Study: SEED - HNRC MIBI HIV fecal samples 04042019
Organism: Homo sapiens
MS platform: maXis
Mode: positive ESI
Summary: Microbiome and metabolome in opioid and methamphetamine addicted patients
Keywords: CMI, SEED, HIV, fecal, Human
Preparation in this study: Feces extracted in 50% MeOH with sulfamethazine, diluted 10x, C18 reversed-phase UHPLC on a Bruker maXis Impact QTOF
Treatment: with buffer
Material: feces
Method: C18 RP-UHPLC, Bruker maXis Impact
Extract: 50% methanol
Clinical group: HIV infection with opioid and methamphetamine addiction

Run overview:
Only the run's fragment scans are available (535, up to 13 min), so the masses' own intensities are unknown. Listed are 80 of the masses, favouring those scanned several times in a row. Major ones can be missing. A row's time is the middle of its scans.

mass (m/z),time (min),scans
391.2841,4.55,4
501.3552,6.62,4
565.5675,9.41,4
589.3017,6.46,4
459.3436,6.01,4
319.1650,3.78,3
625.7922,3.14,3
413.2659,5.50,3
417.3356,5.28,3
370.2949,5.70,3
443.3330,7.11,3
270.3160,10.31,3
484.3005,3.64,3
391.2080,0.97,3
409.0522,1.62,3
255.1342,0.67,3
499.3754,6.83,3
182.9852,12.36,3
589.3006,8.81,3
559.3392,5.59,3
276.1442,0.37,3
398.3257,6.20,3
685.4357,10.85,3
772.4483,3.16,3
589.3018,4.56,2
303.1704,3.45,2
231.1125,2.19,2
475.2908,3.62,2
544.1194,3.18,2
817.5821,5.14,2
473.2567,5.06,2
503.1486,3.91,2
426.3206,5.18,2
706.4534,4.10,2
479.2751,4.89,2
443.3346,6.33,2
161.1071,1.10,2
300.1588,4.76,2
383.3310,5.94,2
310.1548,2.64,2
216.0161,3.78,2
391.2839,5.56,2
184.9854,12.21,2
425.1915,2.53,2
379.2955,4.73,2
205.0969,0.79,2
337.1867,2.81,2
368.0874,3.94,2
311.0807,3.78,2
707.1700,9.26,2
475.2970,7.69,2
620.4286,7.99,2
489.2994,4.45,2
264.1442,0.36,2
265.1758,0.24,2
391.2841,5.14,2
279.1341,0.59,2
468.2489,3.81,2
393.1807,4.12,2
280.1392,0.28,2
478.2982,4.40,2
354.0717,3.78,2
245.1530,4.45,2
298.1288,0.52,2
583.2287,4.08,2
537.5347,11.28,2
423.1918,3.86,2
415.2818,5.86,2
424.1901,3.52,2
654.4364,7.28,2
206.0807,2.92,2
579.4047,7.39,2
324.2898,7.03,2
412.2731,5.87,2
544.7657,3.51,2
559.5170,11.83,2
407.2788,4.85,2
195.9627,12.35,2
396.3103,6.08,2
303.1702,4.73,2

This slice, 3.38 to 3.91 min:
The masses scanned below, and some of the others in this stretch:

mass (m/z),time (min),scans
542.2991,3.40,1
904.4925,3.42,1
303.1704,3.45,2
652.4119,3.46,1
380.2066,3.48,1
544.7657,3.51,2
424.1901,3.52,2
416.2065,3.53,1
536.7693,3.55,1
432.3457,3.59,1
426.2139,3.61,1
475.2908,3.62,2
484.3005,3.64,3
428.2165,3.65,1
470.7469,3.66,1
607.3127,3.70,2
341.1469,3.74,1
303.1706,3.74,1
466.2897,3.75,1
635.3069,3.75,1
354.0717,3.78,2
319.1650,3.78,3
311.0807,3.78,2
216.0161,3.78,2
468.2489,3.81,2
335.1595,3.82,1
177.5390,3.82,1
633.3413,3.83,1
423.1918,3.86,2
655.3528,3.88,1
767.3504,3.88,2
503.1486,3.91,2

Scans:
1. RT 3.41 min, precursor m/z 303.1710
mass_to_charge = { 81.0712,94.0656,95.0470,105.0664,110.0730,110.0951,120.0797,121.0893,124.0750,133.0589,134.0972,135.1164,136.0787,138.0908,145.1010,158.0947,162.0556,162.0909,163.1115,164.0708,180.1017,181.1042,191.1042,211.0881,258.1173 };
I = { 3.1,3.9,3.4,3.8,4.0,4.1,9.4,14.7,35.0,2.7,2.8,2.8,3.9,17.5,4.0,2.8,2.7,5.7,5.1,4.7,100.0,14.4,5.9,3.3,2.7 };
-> Best ion formula, uncertain: C17H23N2O3+. (p = 0.53).
Fragment ions: 120.0797: C8H10N+ (loss of C9H13NO3); 124.0750: C7H10NO+ (loss of C10H13NO2); 138.0908: C8H12NO+ (loss of C9H11NO2); 162.0909: C10H12NO+ (loss of C7H11NO2); 163.1115: C11H15O+ (loss of C6H8N2O2); 164.0708: C9H10NO2+ (loss of C8H13NO); 180.1017: C10H14NO2+ (loss of C7H9NO)

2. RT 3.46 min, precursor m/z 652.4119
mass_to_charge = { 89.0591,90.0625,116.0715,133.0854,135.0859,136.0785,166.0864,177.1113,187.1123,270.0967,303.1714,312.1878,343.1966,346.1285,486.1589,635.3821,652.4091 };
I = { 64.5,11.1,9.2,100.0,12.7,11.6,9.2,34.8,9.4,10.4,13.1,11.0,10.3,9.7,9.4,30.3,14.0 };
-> [M+NH4]+ of C28H58O15; best candidate, uncertain: HO-PEG14-OH, OCCOCCOCCOCCOCCOCCOCCOCCOCCOCCOCCOCCOCCOCCO. (p = 0.64). Likely class: Organooxygen compounds.
Chance of each structure for C28H58O15 [M+NH4]+: HO-PEG14-OH, OCCOCCOCCOCCOCCOCCOCCOCCOCCOCCOCCOCCOCCOCCO, p=64%; other, p=36%
Fragment ions: 89.0591: C4H9O2+; 133.0854: C6H13O3+; 166.0864: C9H12NO2+; 177.1113: C8H17O4+; 270.0967: C12H16NO6+; 343.1966: C14H31O9+; 635.3821: C28H59O15+ (loss of NH3); 652.4091: C28H62NO15+ precursor

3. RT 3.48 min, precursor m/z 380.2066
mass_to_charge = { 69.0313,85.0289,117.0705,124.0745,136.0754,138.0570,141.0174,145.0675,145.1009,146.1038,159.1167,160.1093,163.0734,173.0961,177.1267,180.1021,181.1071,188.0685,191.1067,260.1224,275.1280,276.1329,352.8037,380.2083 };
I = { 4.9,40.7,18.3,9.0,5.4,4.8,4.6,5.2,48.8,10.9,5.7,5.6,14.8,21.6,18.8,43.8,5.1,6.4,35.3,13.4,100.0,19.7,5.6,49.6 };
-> C20H30NO6+; most likely C20H29NO6 as [M+H]+. No structure assigned. (p = 0.88). Likely class: Fatty Acyls.
Chance of each structure for C20H29NO6 [M+H]+: CC(Cc1ccc(C(C)C(=O)O)cc1)C(=O)OC(CC(=O)[O-])C[N+](C)(C)C (in silico), p=12%; CC(Cc1ccc(C(C)C(=O)OC(CC(=O)[O-])C[N+](C)(C)C)cc1)C(=O)O (in silico), p=6%; other, p=82%
Fragment ions: 85.0289: C4H5O2+; 117.0705: C9H9+; 124.0745: C7H10NO+; 136.0754: C8H10NO+; 141.0174: C6H5O4+; 145.1009: C11H13+; 159.1167: C12H15+; 173.0961: C12H13O+; 177.1267: C12H17O+; 180.1021: C10H14NO2+; 191.1067: C12H15O2+ (loss of C8H15NO4); 275.1280: C16H19O4+ (loss of C4H11NO2); 380.2083: C20H30NO6+ precursor

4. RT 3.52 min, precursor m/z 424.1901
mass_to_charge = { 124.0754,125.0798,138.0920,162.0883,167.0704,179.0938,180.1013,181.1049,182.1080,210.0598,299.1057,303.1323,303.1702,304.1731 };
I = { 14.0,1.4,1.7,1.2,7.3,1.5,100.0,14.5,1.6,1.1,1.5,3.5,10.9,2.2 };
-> Best ion formula, uncertain: C20H30N3O5S+. (p = 0.67). Likely class: Benzene and substituted derivatives. A better scan would help confirm this.
Fragment ions: 124.0754: C7H10NO+; 167.0704: C9H11O3+; 180.1013: C10H14NO2+; 303.1702: C17H23N2O3+ (loss of C3H7NO2S)

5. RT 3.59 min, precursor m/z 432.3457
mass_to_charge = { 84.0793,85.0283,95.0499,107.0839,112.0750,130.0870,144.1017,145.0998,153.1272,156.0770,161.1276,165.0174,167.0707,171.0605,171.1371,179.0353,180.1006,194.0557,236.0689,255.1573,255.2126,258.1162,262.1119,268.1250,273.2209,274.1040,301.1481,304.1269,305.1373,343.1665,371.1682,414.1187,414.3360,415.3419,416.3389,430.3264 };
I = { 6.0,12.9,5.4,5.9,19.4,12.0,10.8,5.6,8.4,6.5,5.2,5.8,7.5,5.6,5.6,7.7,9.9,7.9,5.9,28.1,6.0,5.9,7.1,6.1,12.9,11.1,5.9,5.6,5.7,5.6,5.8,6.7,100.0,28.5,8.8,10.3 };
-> Composition C27H46NO3+; not identified further. (p = 0.91).
Fragment ions: 85.0283: C4H5O2+; 95.0499: C6H7O+; 112.0750: C6H10NO+; 144.1017: C7H14NO2+; 145.0998: C11H13+; 153.1272: C10H17O+; 167.0707: C9H11O3+; 171.1371: C10H19O2+; 180.1006: C10H14NO2+; 273.2209: C19H29O+ (loss of C8H17NO2); 414.3360: C27H44NO2+ (loss of H2O)

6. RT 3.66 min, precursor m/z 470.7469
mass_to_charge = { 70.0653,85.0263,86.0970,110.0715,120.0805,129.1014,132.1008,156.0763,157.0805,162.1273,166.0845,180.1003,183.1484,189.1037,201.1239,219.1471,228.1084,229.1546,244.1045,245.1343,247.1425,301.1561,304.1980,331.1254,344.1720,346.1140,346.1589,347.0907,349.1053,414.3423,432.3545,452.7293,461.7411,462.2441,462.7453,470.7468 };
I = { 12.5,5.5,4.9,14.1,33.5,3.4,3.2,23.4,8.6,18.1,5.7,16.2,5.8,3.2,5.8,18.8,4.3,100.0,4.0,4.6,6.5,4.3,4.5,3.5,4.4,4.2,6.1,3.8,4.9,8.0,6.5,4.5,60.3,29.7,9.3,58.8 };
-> By mass alone: 162.1273 C11H16N+, 156.0763 C6H10N3O2+, 120.0805 C8H10N+, 70.0653 C4H8N+. Often a marker: 120.0805 (phenylalanine immonium); isomers are possible.

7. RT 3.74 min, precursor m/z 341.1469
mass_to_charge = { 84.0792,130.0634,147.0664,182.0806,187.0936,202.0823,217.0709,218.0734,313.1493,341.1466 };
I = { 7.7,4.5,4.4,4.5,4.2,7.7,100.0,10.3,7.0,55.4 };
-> C17H22N2NaO4+; most likely C17H22N2O4 as [M+Na]+. No structure assigned. Another ion of the same compound would help confirm this. (p = 0.82).
Fragment ions: 182.0806: C9H12NO3+ (loss of C8H10NNaO); 187.0936: C7H16NaO4+ (loss of C10H6N2); 202.0823: C10H13NNaO2+ (loss of C7H9NO2); 217.0709: C10H12NNaO3+•; 341.1466: C17H22N2NaO4+ precursor

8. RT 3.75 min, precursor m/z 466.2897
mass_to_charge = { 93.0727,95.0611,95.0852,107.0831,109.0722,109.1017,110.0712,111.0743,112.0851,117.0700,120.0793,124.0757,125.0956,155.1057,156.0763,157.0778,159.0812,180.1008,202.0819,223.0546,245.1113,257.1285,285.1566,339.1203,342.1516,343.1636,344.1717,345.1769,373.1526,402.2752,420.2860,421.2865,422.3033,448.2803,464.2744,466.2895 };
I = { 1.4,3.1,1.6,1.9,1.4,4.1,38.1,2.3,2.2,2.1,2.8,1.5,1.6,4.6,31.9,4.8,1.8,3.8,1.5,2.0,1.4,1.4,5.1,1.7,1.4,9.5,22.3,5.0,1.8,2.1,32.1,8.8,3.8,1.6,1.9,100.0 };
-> By mass alone: 156.0763 C6H10N3O2+, 117.0700 C9H9+, 110.0712 C5H8N3+. Often a marker: 110.0712 (histidine immonium); isomers are possible. Tentative formulas, best first: C24H40N3O6+, score 0.28.

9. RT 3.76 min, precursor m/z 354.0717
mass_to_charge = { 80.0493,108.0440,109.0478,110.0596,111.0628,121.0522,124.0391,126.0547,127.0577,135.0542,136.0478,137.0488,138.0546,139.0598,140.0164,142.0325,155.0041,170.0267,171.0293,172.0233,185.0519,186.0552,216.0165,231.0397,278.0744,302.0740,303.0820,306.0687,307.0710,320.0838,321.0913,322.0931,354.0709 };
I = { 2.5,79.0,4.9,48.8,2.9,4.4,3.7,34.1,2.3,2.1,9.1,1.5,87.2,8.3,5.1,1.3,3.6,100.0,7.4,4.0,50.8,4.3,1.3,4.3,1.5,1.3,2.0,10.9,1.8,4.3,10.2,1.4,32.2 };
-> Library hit: 4'-O-Demethyl pantoprazole sulfide; C15H13F2N3O3S; [M+H]+; COc1c(CSc2nc3ccc(OC(F)F)cc3[nH]2)[nH]ccc1=O.
Fragment ions: 80.0493: C5H6N+; 108.0440: C6H6NO+; 110.0596: C6H8NO+; 126.0547: C6H8NO2+; 135.0542: C7H7N2O+; 138.0546: C7H8NO2+; 185.0519: C8H7F2N2O+ (loss of C7H7NO2S); 231.0397: C9H9F2N2OS+ (loss of C6H5NO2); 278.0744: C13H13FN3OS+ (loss of C2HFO2); 302.0740: C15H13FN3OS+ (loss of HFO2); 306.0687: C14H10F2N3O3+ (loss of CH4S); 320.0838: C15H12F2N3O3+ (loss of H2S); 321.0913: C15H13F2N3O3+•; 354.0709: C15H14F2N3O3S+ precursor

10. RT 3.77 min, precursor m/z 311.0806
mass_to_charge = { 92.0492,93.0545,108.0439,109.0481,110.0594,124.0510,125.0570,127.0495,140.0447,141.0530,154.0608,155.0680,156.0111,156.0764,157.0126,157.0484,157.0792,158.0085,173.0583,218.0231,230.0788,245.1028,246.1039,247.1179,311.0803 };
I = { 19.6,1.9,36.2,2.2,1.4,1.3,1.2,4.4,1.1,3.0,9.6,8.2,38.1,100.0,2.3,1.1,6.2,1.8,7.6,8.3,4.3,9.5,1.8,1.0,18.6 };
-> Likely Sulfadimethoxine, COc1cc(NS(=O)(=O)c2ccc(N)cc2)nc(OC)n1 (C12H14N4O4S, [M+H]+). (p = 0.79). Likely class: Benzene and substituted derivatives.
Chance of each structure for C12H14N4O4S [M+H]+: Sulfadimethoxine, COc1cc(NS(=O)(=O)c2ccc(N)cc2)nc(OC)n1, p=79%; sulphamoprine, COc1cc(OC)nc(NS(=O)(=O)c2ccc(N)cc2)n1, p=9%; Sulfadoxine, COc1ncnc(NS(=O)(=O)c2ccc(N)cc2)c1OC, p=5%; other, p=7%
Fragment ions: 92.0492: C6H6N+; 108.0439: C6H6NO+; 127.0495: C5H7N2O2+ (loss of C7H8N2O2S); 154.0608: C6H8N3O2+ (loss of C6H7NO2S); 156.0111: C6H6NO2S+ (loss of C6H9N3O2); 156.0764: C6H10N3O2+ (loss of C6H5NO2S); 218.0231: C6H8N3O4S+ (loss of C6H7N); 245.1028: C12H13N4O2+ (loss of H2O2S); 311.0803: C12H15N4O4S+ precursor

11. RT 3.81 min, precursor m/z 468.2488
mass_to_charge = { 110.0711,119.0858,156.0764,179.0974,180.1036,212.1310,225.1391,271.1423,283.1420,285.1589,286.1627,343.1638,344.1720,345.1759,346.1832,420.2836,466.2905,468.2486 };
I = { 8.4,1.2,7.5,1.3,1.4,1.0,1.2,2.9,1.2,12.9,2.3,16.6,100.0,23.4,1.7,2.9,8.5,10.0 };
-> Best ion formula, uncertain: C26H34N3O5+. A better scan would help confirm this. (p = 0.75).
Fragment ions: 110.0711: C5H8N3+; 156.0764: C6H10N3O2+; 285.1589: C17H21N2O2+ (loss of C9H13NO3); 343.1638: C19H23N2O4+ (loss of C7H11NO); 344.1720: C19H24N2O4+•; 468.2486: C26H34N3O5+ precursor

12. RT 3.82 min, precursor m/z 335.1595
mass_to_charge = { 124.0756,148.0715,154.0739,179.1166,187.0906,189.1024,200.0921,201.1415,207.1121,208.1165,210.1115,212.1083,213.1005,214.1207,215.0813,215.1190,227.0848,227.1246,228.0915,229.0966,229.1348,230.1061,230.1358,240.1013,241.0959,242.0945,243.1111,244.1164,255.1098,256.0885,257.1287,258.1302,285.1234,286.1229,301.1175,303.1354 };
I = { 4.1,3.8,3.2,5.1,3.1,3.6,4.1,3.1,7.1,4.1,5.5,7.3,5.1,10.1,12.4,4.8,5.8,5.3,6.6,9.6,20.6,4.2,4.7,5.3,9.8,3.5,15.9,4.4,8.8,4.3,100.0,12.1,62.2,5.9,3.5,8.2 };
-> C17H23N2O5+; most likely C17H22N2O5 as [M+H]+. No structure assigned. (p = 0.92).
Fragment ions: 124.0756: C7H10NO+; 179.1166: C10H15N2O+ (loss of C7H8O4); 200.0921: C9H14NO4+ (loss of C8H9NO); 207.1121: C11H15N2O2+ (loss of C6H8O3); 208.1165: C8H18NO5+ (loss of C9H5N); 210.1115: C11H16NO3+ (loss of C6H7NO2); 215.0813: C12H11N2O2+ (loss of C5H12O3); 229.0966: C13H13N2O2+ (loss of C4H10O3); 240.1013: C15H14NO2+; 241.0959: C14H13N2O2+; 257.1287: C15H17N2O2+ (loss of C2H6O3); 285.1234: C16H17N2O3+

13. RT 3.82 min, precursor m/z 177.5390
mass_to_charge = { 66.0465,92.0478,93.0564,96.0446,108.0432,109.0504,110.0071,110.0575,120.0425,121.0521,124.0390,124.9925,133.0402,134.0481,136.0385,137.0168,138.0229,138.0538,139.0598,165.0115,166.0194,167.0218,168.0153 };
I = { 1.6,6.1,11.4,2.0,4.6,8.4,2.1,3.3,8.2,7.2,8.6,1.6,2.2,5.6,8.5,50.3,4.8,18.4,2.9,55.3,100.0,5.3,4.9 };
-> Unassigned.

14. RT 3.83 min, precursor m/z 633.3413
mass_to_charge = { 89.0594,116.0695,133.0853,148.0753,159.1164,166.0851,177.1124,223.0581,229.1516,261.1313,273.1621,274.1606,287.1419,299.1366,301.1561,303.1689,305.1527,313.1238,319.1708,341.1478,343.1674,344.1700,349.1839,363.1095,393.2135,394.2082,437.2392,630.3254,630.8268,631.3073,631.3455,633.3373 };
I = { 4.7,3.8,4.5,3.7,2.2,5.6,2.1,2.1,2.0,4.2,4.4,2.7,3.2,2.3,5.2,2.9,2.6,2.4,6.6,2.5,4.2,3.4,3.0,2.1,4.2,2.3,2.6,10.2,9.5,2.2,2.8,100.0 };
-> By mass alone: 159.1164 C12H15+, 133.0853 C6H13O3+, 89.0594 C4H9O2+. Often a marker: 133.0853 (polyethylene glycol unit), 89.0594 (polyethylene glycol unit); isomers are possible.

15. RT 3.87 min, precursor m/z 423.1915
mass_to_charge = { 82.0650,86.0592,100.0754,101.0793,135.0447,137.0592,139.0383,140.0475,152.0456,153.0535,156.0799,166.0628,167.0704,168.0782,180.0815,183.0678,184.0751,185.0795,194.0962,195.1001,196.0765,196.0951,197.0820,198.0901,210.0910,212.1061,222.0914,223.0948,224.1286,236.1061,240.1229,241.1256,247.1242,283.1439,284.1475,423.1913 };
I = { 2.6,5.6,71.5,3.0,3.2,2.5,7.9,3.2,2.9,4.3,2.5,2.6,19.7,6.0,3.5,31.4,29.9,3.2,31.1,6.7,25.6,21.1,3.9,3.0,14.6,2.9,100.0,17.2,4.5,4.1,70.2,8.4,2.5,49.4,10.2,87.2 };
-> Level 3: related to the [M+H]+ ion of Carvedilol, COc1ccccc1OCCNCC(O)COc1cccc2[nH]c3ccccc3c12, with +O (+15.9949 Da). (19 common, 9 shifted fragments) Formula C24H26N2O5, [M+H]+. The formula is firmer than the structure.
Fragment ions: 82.0650: C5H8N+; 86.0592: C4H8NO+; 100.0754: C5H10NO+; 135.0447: C8H7O2+; 137.0592: C8H9O2+; 139.0383: C7H7O3+; 156.0799: C11H10N+; 167.0704: C9H11O3+; 183.0678: C12H9NO+•; 184.0751: C12H10NO+; 194.0962: C14H12N+; 198.0901: C13H12NO+; 210.0910: C14H12NO+; 212.1061: C14H14NO+; 222.0914: C15H12NO+; 236.1061: C16H14NO+ (loss of C8H13NO4); 240.1229: C12H18NO4+ (loss of C12H9NO); 283.1439: C17H19N2O2+ (loss of C7H8O3); 423.1913: C24H27N2O5+ precursor

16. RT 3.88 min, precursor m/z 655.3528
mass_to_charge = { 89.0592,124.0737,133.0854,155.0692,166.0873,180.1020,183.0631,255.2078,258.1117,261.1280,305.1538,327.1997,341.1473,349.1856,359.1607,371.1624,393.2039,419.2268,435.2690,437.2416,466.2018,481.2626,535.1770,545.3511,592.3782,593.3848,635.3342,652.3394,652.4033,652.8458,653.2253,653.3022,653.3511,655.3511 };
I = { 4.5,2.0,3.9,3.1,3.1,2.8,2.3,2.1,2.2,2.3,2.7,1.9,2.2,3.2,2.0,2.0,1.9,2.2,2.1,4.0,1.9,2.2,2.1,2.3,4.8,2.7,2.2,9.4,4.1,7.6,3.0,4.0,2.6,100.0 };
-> Best ion formula, uncertain: C30H55O15+. A better scan would help confirm this.

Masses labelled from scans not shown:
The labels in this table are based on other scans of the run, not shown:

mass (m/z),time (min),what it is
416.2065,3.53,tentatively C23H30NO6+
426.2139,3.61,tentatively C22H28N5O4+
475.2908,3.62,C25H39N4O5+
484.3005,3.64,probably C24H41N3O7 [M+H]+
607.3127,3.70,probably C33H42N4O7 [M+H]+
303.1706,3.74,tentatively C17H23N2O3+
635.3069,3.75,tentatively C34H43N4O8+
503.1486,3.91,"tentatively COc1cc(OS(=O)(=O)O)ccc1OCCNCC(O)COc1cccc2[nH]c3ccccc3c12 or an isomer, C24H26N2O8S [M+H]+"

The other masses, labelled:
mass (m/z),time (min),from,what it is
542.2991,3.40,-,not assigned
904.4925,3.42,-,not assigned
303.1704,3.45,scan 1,tentatively C17H23N2O3+
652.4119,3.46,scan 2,"tentatively HO-PEG14-OH, C28H58O15 [M+NH4]+, usually a lab contaminant"
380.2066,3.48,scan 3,probably C20H29NO6 [M+H]+
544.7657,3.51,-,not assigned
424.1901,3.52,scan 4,tentatively C20H30N3O5S+
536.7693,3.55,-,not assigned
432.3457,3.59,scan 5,C27H46NO3+
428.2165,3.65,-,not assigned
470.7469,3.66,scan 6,not assigned
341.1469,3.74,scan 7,probably C17H22N2O4 [M+Na]+
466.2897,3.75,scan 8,not assigned
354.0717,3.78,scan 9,"putatively 4'-O-Demethyl pantoprazole sulfide, C15H13F2N3O3S [M+H]+"
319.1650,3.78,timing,probably [M+H]+ of the molecule that gives 341.1469 (C17H22N2O4)
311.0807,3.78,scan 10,"likely Sulfadimethoxine, C12H14N4O4S [M+H]+, often an added standard"
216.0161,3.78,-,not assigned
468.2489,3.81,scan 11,tentatively C26H34N3O5+
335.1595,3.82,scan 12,probably C17H22N2O5 [M+H]+
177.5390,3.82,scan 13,not assigned
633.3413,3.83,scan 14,not assigned
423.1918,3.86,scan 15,probably C24H26N2O5 [M+H]+
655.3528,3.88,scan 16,tentatively C30H55O15+
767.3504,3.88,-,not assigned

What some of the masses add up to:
- At 3.74 min, 2 masses probably come from one molecule, C17H22N2O4: 341.1469 [M+Na]+ and 319.1650 [M+H]+.